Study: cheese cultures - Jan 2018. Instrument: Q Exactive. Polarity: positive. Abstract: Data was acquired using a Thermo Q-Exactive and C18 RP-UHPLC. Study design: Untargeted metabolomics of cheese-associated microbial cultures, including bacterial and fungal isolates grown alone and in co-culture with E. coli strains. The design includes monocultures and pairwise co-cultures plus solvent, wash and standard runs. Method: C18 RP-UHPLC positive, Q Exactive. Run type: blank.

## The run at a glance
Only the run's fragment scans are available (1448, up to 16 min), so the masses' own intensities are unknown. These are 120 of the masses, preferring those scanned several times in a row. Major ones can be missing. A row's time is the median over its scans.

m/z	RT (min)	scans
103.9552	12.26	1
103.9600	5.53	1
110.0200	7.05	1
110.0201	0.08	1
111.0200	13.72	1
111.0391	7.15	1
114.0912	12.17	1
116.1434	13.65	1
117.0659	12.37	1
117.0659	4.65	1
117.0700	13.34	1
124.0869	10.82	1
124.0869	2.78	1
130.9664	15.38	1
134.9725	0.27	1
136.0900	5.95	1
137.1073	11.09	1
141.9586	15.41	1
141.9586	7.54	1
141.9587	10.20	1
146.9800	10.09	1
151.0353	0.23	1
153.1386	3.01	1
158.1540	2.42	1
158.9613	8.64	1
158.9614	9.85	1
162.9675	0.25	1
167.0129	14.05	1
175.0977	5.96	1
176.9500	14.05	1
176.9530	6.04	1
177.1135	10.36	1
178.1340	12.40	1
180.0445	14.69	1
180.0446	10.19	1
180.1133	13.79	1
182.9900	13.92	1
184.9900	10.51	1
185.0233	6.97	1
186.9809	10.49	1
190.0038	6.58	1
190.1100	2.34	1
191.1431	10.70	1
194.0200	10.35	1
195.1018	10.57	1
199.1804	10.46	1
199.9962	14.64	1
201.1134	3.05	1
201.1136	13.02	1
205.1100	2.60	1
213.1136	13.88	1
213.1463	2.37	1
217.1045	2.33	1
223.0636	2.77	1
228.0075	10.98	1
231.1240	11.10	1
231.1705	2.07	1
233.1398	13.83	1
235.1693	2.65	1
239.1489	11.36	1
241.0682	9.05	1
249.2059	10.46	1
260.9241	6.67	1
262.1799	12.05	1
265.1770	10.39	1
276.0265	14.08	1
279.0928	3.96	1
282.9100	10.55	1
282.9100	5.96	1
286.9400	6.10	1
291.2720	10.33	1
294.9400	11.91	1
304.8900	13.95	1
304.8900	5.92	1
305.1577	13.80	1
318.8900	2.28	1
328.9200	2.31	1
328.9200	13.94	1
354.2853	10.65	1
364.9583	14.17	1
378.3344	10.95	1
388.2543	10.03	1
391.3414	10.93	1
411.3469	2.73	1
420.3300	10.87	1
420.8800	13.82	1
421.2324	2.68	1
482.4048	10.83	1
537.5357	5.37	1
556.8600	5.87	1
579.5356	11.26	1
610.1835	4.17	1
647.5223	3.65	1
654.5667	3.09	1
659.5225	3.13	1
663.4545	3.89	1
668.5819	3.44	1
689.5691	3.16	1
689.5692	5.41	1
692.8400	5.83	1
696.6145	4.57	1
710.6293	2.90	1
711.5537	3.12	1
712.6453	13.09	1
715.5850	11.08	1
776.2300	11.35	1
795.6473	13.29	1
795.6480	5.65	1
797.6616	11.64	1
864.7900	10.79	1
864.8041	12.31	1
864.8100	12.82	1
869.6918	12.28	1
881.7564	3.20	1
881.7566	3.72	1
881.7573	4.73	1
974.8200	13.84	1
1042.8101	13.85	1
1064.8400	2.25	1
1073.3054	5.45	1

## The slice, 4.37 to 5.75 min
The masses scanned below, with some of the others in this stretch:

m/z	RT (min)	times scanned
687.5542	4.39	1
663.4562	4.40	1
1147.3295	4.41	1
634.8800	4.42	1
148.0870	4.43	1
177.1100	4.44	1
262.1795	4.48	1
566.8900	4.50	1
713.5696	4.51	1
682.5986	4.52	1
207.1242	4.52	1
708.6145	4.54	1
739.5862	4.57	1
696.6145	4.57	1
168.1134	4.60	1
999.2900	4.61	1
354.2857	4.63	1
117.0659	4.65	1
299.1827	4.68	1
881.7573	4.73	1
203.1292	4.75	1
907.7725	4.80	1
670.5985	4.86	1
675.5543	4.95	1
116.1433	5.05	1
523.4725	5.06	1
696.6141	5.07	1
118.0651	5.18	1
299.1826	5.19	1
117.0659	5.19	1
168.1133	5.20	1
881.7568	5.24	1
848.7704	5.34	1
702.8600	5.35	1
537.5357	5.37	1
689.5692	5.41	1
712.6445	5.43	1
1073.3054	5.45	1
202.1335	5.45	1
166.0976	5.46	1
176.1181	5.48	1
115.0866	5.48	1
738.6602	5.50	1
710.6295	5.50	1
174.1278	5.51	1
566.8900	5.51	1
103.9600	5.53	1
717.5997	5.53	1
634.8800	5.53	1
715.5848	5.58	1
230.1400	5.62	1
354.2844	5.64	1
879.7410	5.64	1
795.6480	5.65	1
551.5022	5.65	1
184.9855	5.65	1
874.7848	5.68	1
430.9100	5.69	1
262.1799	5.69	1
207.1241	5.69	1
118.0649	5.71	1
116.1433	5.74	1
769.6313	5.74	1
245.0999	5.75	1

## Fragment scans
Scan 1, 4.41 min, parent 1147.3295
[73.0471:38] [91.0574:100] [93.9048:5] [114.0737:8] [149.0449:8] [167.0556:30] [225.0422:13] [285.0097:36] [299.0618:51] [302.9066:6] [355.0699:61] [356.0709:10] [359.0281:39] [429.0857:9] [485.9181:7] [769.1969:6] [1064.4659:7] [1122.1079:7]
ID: Likely siloxane background ion. Estimated probability 0.95.

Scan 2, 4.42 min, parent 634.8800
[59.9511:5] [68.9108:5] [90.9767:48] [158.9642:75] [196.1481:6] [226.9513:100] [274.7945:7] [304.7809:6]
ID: Likely salt cluster ion. Estimated probability 0.80.

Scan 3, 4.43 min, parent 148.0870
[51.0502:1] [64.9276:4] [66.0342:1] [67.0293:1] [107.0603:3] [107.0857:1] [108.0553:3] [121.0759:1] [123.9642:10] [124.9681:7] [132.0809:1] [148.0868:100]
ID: Likely formula C8H9N3 ([M+H]+, ion C8H10N3+).

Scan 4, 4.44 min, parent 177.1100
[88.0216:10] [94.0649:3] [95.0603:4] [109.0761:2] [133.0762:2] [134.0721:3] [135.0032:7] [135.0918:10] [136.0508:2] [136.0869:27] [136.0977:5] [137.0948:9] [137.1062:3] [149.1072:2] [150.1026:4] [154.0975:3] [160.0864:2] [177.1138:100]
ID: Fragments with one fitting formula: 109.0761 C6H9N2+, 95.0603 C5H7N2+, 94.0649 C6H8N+. No formula scored well. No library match.

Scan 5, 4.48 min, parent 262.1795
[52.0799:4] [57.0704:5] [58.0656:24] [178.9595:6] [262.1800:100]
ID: Ion formula probably C16H24NO2+. Estimated probability 0.88.
Peak assignments: 57.0704 C4H9+; 58.0656 C3H8N+; 262.1800 precursor

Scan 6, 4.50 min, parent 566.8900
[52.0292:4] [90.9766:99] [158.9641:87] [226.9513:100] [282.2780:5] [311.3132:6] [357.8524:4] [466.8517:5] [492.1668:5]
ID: Likely salt cluster ion. Estimated probability 0.80.

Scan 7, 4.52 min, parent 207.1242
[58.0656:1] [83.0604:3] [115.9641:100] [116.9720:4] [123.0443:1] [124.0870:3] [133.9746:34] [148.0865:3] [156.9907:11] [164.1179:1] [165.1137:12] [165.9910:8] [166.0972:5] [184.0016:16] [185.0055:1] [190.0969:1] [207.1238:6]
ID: Ion formula probably C10H15N4O+. This ion alone may not settle the call. Much of the strong signal is not assigned to this ion.

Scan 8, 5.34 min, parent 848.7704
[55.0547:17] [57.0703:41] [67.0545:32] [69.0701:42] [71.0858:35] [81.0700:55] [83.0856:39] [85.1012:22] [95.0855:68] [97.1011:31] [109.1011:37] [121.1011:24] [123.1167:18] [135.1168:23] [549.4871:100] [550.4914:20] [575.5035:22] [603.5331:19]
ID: Level 3: TG 50:2 | C53H98O6 | [M+NH4]+.
Peak assignments: 55.0547 C4H7+; 57.0703 C4H9+; 67.0545 C5H7+; 69.0701 C5H9+; 71.0858 C5H11+; 81.0700 C6H9+; 83.0856 C6H11+; 85.1012 C6H13+; 95.0855 C7H11+; 97.1011 C7H13+; 109.1011 C8H13+; 121.1011 C9H13+; 123.1167 C9H15+; 135.1168 C10H15+; 549.4871 C35H65O4+; 575.5035 C37H67O4+; 603.5331 C39H71O4+

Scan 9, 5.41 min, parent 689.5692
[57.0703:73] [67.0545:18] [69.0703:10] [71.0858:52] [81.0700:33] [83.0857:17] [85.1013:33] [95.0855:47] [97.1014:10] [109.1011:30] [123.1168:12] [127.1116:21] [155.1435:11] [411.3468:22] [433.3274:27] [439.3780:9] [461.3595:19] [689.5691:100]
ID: Ion formula probably C41H78NaO6+.
Peak assignments: 57.0703 C4H9+; 67.0545 C5H7+; 69.0703 C5H9+; 71.0858 C5H11+; 81.0700 C6H9+; 83.0857 C6H11+; 85.1013 C6H13+; 95.0855 C7H11+; 97.1014 C7H13+; 109.1011 C8H13+; 123.1168 C9H15+; 127.1116 C8H15O+; 155.1435 C10H19O+; 411.3468 C25H47O4+; 433.3274 C25H46NaO4+; 439.3780 C27H51O4+; 461.3595 C27H50NaO4+; 689.5691 precursor

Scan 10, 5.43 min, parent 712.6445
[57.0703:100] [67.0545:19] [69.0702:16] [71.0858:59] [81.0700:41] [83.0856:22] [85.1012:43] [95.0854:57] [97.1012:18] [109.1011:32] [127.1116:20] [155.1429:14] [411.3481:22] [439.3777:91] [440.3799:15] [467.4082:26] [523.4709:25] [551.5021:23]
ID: triacylglycerol; TG 40:0; C43H82O6; [M+NH4]+. Sum composition; the individual chains are not resolved.
Peak assignments: 57.0703 C4H9+; 67.0545 C5H7+; 69.0702 C5H9+; 71.0858 C5H11+; 81.0700 C6H9+; 83.0856 C6H11+; 85.1012 C6H13+; 95.0854 C7H11+; 97.1012 C7H13+; 109.1011 C8H13+; 127.1116 C8H15O+; 155.1429 C10H19O+; 411.3481 C25H47O4+; 439.3777 C27H51O4+; 467.4082 C29H55O4+; 523.4709 C33H63O4+ (loss of C10H23NO2); 551.5021 C35H67O4+ (loss of C8H19NO2)

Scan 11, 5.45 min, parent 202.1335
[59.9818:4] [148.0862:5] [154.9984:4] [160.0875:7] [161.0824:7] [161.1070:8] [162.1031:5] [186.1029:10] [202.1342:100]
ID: Ion formula C12H16N3+; adduct and structure open. Estimated probability 0.99.
Peak assignments: 148.0862 C8H10N3+ (loss of C4H6); 160.0875 C9H10N3+ (loss of C3H6); 161.1070 C10H13N2+ (loss of C2H3N); 162.1031 C9H12N3+ (loss of C3H4); 186.1029 C11H12N3+ (loss of CH4); 202.1342 precursor

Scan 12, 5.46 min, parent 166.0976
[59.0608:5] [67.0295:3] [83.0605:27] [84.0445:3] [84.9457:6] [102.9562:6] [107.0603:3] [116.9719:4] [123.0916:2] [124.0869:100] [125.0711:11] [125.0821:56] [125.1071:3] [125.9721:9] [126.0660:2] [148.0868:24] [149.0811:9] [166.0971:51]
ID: Likely formula C8H11N3O ([M+H]+, ion C8H12N3O+). Estimated probability 0.87.
Peak assignments: 59.0608 C2H7N2+ (loss of C6H5NO); 83.0605 C4H7N2+ (loss of C4H5NO); 124.0869 C6H10N3+ (loss of C2H2O); 125.0711 C6H9N2O+ (loss of C2H3N); 148.0868 C8H10N3+ (loss of H2O); 166.0971 precursor
Chance of each structure for C8H11N3O [M+H]+: N-(2,5-dimethylpyrimidin-4-yl)acetamide, CC(=O)Nc1nc(C)ncc1C (in silico) 0.09; CC(=O)Nc1cnc(C)nc1C (in silico) 0.04; CC(=O)Nc1nc(C)cnc1C (in silico) 0.04; other 0.83

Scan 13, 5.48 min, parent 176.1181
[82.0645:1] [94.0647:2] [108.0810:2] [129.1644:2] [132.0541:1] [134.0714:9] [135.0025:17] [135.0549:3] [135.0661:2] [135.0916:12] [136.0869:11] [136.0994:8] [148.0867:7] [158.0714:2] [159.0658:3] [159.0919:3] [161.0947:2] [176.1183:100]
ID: Ion formula C10H14N3+; adduct and structure open. Estimated probability 0.99.
Peak assignments: 82.0645 C5H8N+ (loss of C5H6N2); 94.0647 C6H8N+ (loss of C4H6N2); 108.0810 C7H10N+ (loss of C3H4N2); 134.0714 C7H8N3+ (loss of C3H6); 135.0916 C8H11N2+ (loss of C2H3N); 136.0869 C7H10N3+ (loss of C3H4); 136.0994 C8H12N2+•; 148.0867 C8H10N3+ (loss of C2H4); 159.0919 C10H11N2+ (loss of NH3); 176.1183 precursor

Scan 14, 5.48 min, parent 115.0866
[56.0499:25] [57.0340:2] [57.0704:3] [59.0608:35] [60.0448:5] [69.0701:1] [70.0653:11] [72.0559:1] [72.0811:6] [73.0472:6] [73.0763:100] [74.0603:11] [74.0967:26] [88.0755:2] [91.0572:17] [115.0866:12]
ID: Likely formula C5H10N2O ([M+H]+, ion C5H11N2O+). Estimated probability 0.96.
Peak assignments: 56.0499 C3H6N+ (loss of C2H5NO); 59.0608 C2H7N2+ (loss of C3H4O); 60.0448 C2H6NO+ (loss of C3H5N); 70.0653 C4H8N+ (loss of CH3NO); 72.0811 C4H10N+ (loss of HNCO); 73.0763 C3H9N2+ (loss of C2H2O); 74.0603 C3H8NO+ (loss of C2H3N); 115.0866 precursor

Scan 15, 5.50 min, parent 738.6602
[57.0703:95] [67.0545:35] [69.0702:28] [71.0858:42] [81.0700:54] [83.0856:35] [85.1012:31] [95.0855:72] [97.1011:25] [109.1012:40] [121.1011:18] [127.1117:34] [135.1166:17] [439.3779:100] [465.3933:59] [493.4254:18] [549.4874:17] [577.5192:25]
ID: [M+NH4]+ of TG 42:1, C45H84O6 (rule-based lipid annotation).
Peak assignments: 57.0703 C4H9+; 67.0545 C5H7+; 69.0702 C5H9+; 71.0858 C5H11+; 81.0700 C6H9+; 83.0856 C6H11+; 85.1012 C6H13+; 95.0855 C7H11+; 97.1011 C7H13+; 109.1012 C8H13+; 121.1011 C9H13+; 127.1117 C8H15O+; 135.1166 C10H15+; 439.3779 C27H51O4+; 465.3933 C29H53O4+; 493.4254 C31H57O4+; 549.4874 C35H65O4+ (loss of C10H23NO2); 577.5192 C37H69O4+ (loss of C8H19NO2)

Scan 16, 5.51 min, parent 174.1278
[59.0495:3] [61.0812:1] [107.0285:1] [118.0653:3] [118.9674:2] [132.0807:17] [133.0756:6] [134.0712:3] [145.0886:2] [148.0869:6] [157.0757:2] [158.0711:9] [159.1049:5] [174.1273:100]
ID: Likely formula C12H15N ([M+H]+, ion C12H16N+).

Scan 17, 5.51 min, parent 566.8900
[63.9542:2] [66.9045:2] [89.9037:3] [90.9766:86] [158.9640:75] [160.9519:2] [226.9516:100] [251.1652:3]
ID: Likely salt cluster ion. Estimated probability 0.80.

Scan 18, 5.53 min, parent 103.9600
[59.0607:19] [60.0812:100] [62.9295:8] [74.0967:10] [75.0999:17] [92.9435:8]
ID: No formula scored well. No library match.

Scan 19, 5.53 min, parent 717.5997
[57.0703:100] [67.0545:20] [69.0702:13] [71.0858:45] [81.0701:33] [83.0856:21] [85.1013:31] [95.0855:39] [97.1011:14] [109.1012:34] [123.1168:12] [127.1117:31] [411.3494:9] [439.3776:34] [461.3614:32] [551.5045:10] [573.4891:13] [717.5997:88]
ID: Likely formula C43H82O6 ([M+Na]+, ion C43H82NaO6+). Estimated probability 0.89. Likely class: Glycerolipids.
Peak assignments: 57.0703 C4H9+; 67.0545 C5H7+; 69.0702 C5H9+; 71.0858 C5H11+; 81.0701 C6H9+; 83.0856 C6H11+; 85.1013 C6H13+; 95.0855 C7H11+; 97.1011 C7H13+; 109.1012 C8H13+; 123.1168 C9H15+; 127.1117 C8H15O+; 461.3614 C27H50NaO4+; 551.5045 C35H67O4+ (loss of C8H15NaO2); 717.5997 precursor

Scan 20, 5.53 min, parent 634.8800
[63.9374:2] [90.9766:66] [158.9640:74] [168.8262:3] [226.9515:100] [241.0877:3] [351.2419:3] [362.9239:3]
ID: Likely salt cluster ion. Estimated probability 0.80.

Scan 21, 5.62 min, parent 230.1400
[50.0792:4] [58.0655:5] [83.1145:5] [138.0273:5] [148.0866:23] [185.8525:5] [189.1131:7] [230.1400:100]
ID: Ion formula probably C12H16N5+. Estimated probability 0.68.
Peak assignments: 58.0655 C3H8N+ (loss of C9H8N4); 148.0866 C8H10N3+ (loss of C4H6N2); 189.1131 C10H13N4+ (loss of C2H3N); 230.1400 precursor

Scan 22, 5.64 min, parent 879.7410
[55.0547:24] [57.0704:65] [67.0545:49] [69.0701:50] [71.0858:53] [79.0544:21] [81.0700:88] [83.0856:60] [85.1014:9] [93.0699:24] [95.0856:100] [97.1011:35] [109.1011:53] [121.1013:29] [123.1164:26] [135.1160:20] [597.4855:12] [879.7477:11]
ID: Likely formula C55H100O6 ([M+Na]+, ion C55H100NaO6+). Estimated probability 0.89. Likely class: Glycerolipids.
Peak assignments: 55.0547 C4H7+; 57.0704 C4H9+; 67.0545 C5H7+; 69.0701 C5H9+; 71.0858 C5H11+; 79.0544 C6H7+; 81.0700 C6H9+; 83.0856 C6H11+; 85.1014 C6H13+; 93.0699 C7H9+; 95.0856 C7H11+; 97.1011 C7H13+; 109.1011 C8H13+; 121.1013 C9H13+; 123.1164 C9H15+; 135.1160 C10H15+; 879.7477 precursor

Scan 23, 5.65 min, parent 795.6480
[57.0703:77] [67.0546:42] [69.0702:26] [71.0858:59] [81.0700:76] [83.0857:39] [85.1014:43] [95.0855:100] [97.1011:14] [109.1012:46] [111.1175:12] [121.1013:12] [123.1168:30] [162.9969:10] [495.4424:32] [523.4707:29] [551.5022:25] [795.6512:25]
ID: Fragments with one fitting formula: 123.1168 C9H15+, 121.1013 C9H13+, 111.1175 C8H15+, 109.1012 C8H13+, 97.1011 C7H13+, 95.0855 C7H11+, 85.1014 C6H13+, 83.0857 C6H11+, 81.0700 C6H9+, 71.0858 C5H11+, 69.0702 C5H9+, 67.0546 C5H7+, 57.0703 C4H9+. No formula scored well. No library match.

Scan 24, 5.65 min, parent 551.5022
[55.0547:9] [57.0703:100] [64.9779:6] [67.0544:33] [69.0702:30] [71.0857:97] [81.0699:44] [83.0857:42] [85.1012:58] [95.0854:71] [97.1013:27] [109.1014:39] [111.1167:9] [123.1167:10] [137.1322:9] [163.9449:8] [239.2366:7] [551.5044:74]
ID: Ion formula probably C35H67O4+.
Peak assignments: 55.0547 C4H7+; 57.0703 C4H9+; 67.0544 C5H7+; 69.0702 C5H9+; 71.0857 C5H11+; 81.0699 C6H9+; 83.0857 C6H11+; 85.1012 C6H13+; 95.0854 C7H11+; 97.1013 C7H13+; 109.1014 C8H13+; 111.1167 C8H15+; 123.1167 C9H15+; 137.1322 C10H17+; 239.2366 C16H31O+; 551.5044 precursor

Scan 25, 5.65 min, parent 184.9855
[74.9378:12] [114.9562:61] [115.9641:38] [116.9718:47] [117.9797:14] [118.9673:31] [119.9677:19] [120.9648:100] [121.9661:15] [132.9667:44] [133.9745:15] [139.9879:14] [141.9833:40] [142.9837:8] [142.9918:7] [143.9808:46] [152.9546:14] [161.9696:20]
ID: Likely inorganic or metal-containing ion. Estimated probability 0.80.

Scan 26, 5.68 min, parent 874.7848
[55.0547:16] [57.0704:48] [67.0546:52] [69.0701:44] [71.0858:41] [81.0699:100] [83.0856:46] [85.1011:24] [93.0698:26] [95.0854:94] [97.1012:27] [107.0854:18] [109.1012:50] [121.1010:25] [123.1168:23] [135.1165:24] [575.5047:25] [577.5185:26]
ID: Level 3: TG 52:3 | C55H100O6 | [M+NH4]+.
Peak assignments: 55.0547 C4H7+; 57.0704 C4H9+; 67.0546 C5H7+; 69.0701 C5H9+; 71.0858 C5H11+; 81.0699 C6H9+; 83.0856 C6H11+; 85.1011 C6H13+; 93.0698 C7H9+; 95.0854 C7H11+; 97.1012 C7H13+; 107.0854 C8H11+; 109.1012 C8H13+; 121.1010 C9H13+; 123.1168 C9H15+; 135.1165 C10H15+; 575.5047 C37H67O4+; 577.5185 C37H69O4+

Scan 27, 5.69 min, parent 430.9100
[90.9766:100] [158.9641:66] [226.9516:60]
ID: Likely salt cluster ion. Estimated probability 0.80.

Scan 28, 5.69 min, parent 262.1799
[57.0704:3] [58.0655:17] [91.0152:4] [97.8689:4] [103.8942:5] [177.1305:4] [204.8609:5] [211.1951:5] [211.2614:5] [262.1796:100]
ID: Ion formula probably C16H24NO2+.

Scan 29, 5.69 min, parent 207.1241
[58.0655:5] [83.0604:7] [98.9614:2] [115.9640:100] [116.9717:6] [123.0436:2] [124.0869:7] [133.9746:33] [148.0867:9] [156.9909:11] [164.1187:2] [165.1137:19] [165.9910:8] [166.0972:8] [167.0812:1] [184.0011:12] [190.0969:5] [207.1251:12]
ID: Ion formula C10H15N4O+; adduct and structure open. This ion alone may not settle the call. Much of the strong signal is not assigned to this ion.

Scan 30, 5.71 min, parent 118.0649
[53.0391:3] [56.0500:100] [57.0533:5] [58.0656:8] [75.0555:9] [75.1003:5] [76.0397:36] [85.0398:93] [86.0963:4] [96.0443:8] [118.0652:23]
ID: Ion formula probably C8H8N+.

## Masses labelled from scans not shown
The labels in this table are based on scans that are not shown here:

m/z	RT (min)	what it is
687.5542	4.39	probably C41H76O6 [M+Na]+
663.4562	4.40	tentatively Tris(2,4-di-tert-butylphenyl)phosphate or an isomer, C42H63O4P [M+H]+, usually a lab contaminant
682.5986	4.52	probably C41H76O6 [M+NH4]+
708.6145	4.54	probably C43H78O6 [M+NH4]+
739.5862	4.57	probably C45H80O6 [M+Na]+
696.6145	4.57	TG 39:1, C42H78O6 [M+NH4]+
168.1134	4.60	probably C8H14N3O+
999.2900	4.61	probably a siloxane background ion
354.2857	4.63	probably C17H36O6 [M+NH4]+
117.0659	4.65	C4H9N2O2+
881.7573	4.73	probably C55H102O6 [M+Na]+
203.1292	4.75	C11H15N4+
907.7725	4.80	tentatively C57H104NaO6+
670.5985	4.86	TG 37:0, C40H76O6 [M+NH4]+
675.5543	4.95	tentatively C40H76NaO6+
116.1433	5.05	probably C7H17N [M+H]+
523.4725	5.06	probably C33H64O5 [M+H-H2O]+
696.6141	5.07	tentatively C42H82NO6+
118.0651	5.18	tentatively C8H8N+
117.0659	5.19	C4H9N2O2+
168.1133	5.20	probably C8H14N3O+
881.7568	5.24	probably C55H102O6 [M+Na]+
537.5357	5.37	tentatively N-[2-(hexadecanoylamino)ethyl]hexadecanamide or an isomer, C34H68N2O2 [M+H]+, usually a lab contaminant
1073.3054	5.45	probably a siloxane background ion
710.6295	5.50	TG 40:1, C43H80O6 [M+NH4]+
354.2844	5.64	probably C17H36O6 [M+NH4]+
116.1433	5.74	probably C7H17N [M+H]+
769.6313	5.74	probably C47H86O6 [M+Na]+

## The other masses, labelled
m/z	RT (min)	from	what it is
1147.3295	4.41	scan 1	probably a siloxane background ion
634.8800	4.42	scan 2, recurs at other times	probably a salt cluster ion (perhaps background, or a peak's tail)
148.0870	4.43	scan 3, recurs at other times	probably C8H9N3 [M+H]+ (perhaps background, or a peak's tail)
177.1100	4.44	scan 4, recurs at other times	unknown (perhaps background, or a peak's tail)
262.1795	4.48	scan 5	tentatively C16H24NO2+
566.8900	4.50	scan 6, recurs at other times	probably a salt cluster ion (perhaps background, or a peak's tail)
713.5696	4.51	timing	probably [M+Na]+ of the molecule that gives 708.6145 (C43H78O6)
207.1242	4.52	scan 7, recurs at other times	tentatively C10H15N4O+ (the spectrum may be mixed) (perhaps background, or a peak's tail)
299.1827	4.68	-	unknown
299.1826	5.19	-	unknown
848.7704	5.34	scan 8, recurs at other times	TG 50:2, C53H98O6 [M+NH4]+ (perhaps background, or a peak's tail)
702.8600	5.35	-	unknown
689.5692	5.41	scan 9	tentatively C41H78NaO6+
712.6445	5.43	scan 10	TG 40:0, C43H82O6 [M+NH4]+
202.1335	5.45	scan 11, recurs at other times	C12H16N3+ (perhaps background, or a peak's tail)
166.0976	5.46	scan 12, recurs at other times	probably C8H11N3O [M+H]+ (perhaps background, or a peak's tail)
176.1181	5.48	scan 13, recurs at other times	C10H14N3+ (perhaps background, or a peak's tail)
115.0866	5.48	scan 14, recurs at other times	probably C5H10N2O [M+H]+ (perhaps background, or a peak's tail)
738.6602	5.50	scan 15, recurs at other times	TG 42:1, C45H84O6 [M+NH4]+ (perhaps background, or a peak's tail)
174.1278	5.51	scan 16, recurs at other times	probably C12H15N [M+H]+ (perhaps background, or a peak's tail)
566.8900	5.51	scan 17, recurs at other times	probably a salt cluster ion (perhaps background, or a peak's tail)
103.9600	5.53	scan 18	unknown
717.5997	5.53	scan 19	probably C43H82O6 [M+Na]+
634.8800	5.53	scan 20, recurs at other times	probably a salt cluster ion (perhaps background, or a peak's tail)
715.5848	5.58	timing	probably [M+Na]+ of the molecule that gives 710.6295 (TG 40:1)
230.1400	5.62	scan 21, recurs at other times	tentatively C12H16N5+ (perhaps background, or a peak's tail)
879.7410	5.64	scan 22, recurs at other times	probably C55H100O6 [M+Na]+ (perhaps background, or a peak's tail)
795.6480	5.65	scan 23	unknown
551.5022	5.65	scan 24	tentatively C35H67O4+
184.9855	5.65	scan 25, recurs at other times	probably an inorganic or metal-containing ion (perhaps background, or a peak's tail)
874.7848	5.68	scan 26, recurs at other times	TG 52:3, C55H100O6 [M+NH4]+ (perhaps background, or a peak's tail)
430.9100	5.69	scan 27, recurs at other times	probably a salt cluster ion (perhaps background, or a peak's tail)
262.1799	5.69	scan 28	tentatively C16H24NO2+
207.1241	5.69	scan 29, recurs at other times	probably C10H15N4O+ (the spectrum may be mixed) (perhaps background, or a peak's tail)
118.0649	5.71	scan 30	tentatively C8H8N+
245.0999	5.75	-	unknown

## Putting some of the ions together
- At 4.54 min, 2 masses probably come from one molecule, C43H78O6: 708.6145 [M+NH4]+ and 713.5696 [M+Na]+.
- At 5.50 min, 2 masses probably come from one molecule, TG 40:1 (C43H80O6): 710.6295 [M+NH4]+ and 715.5848 [M+Na]+.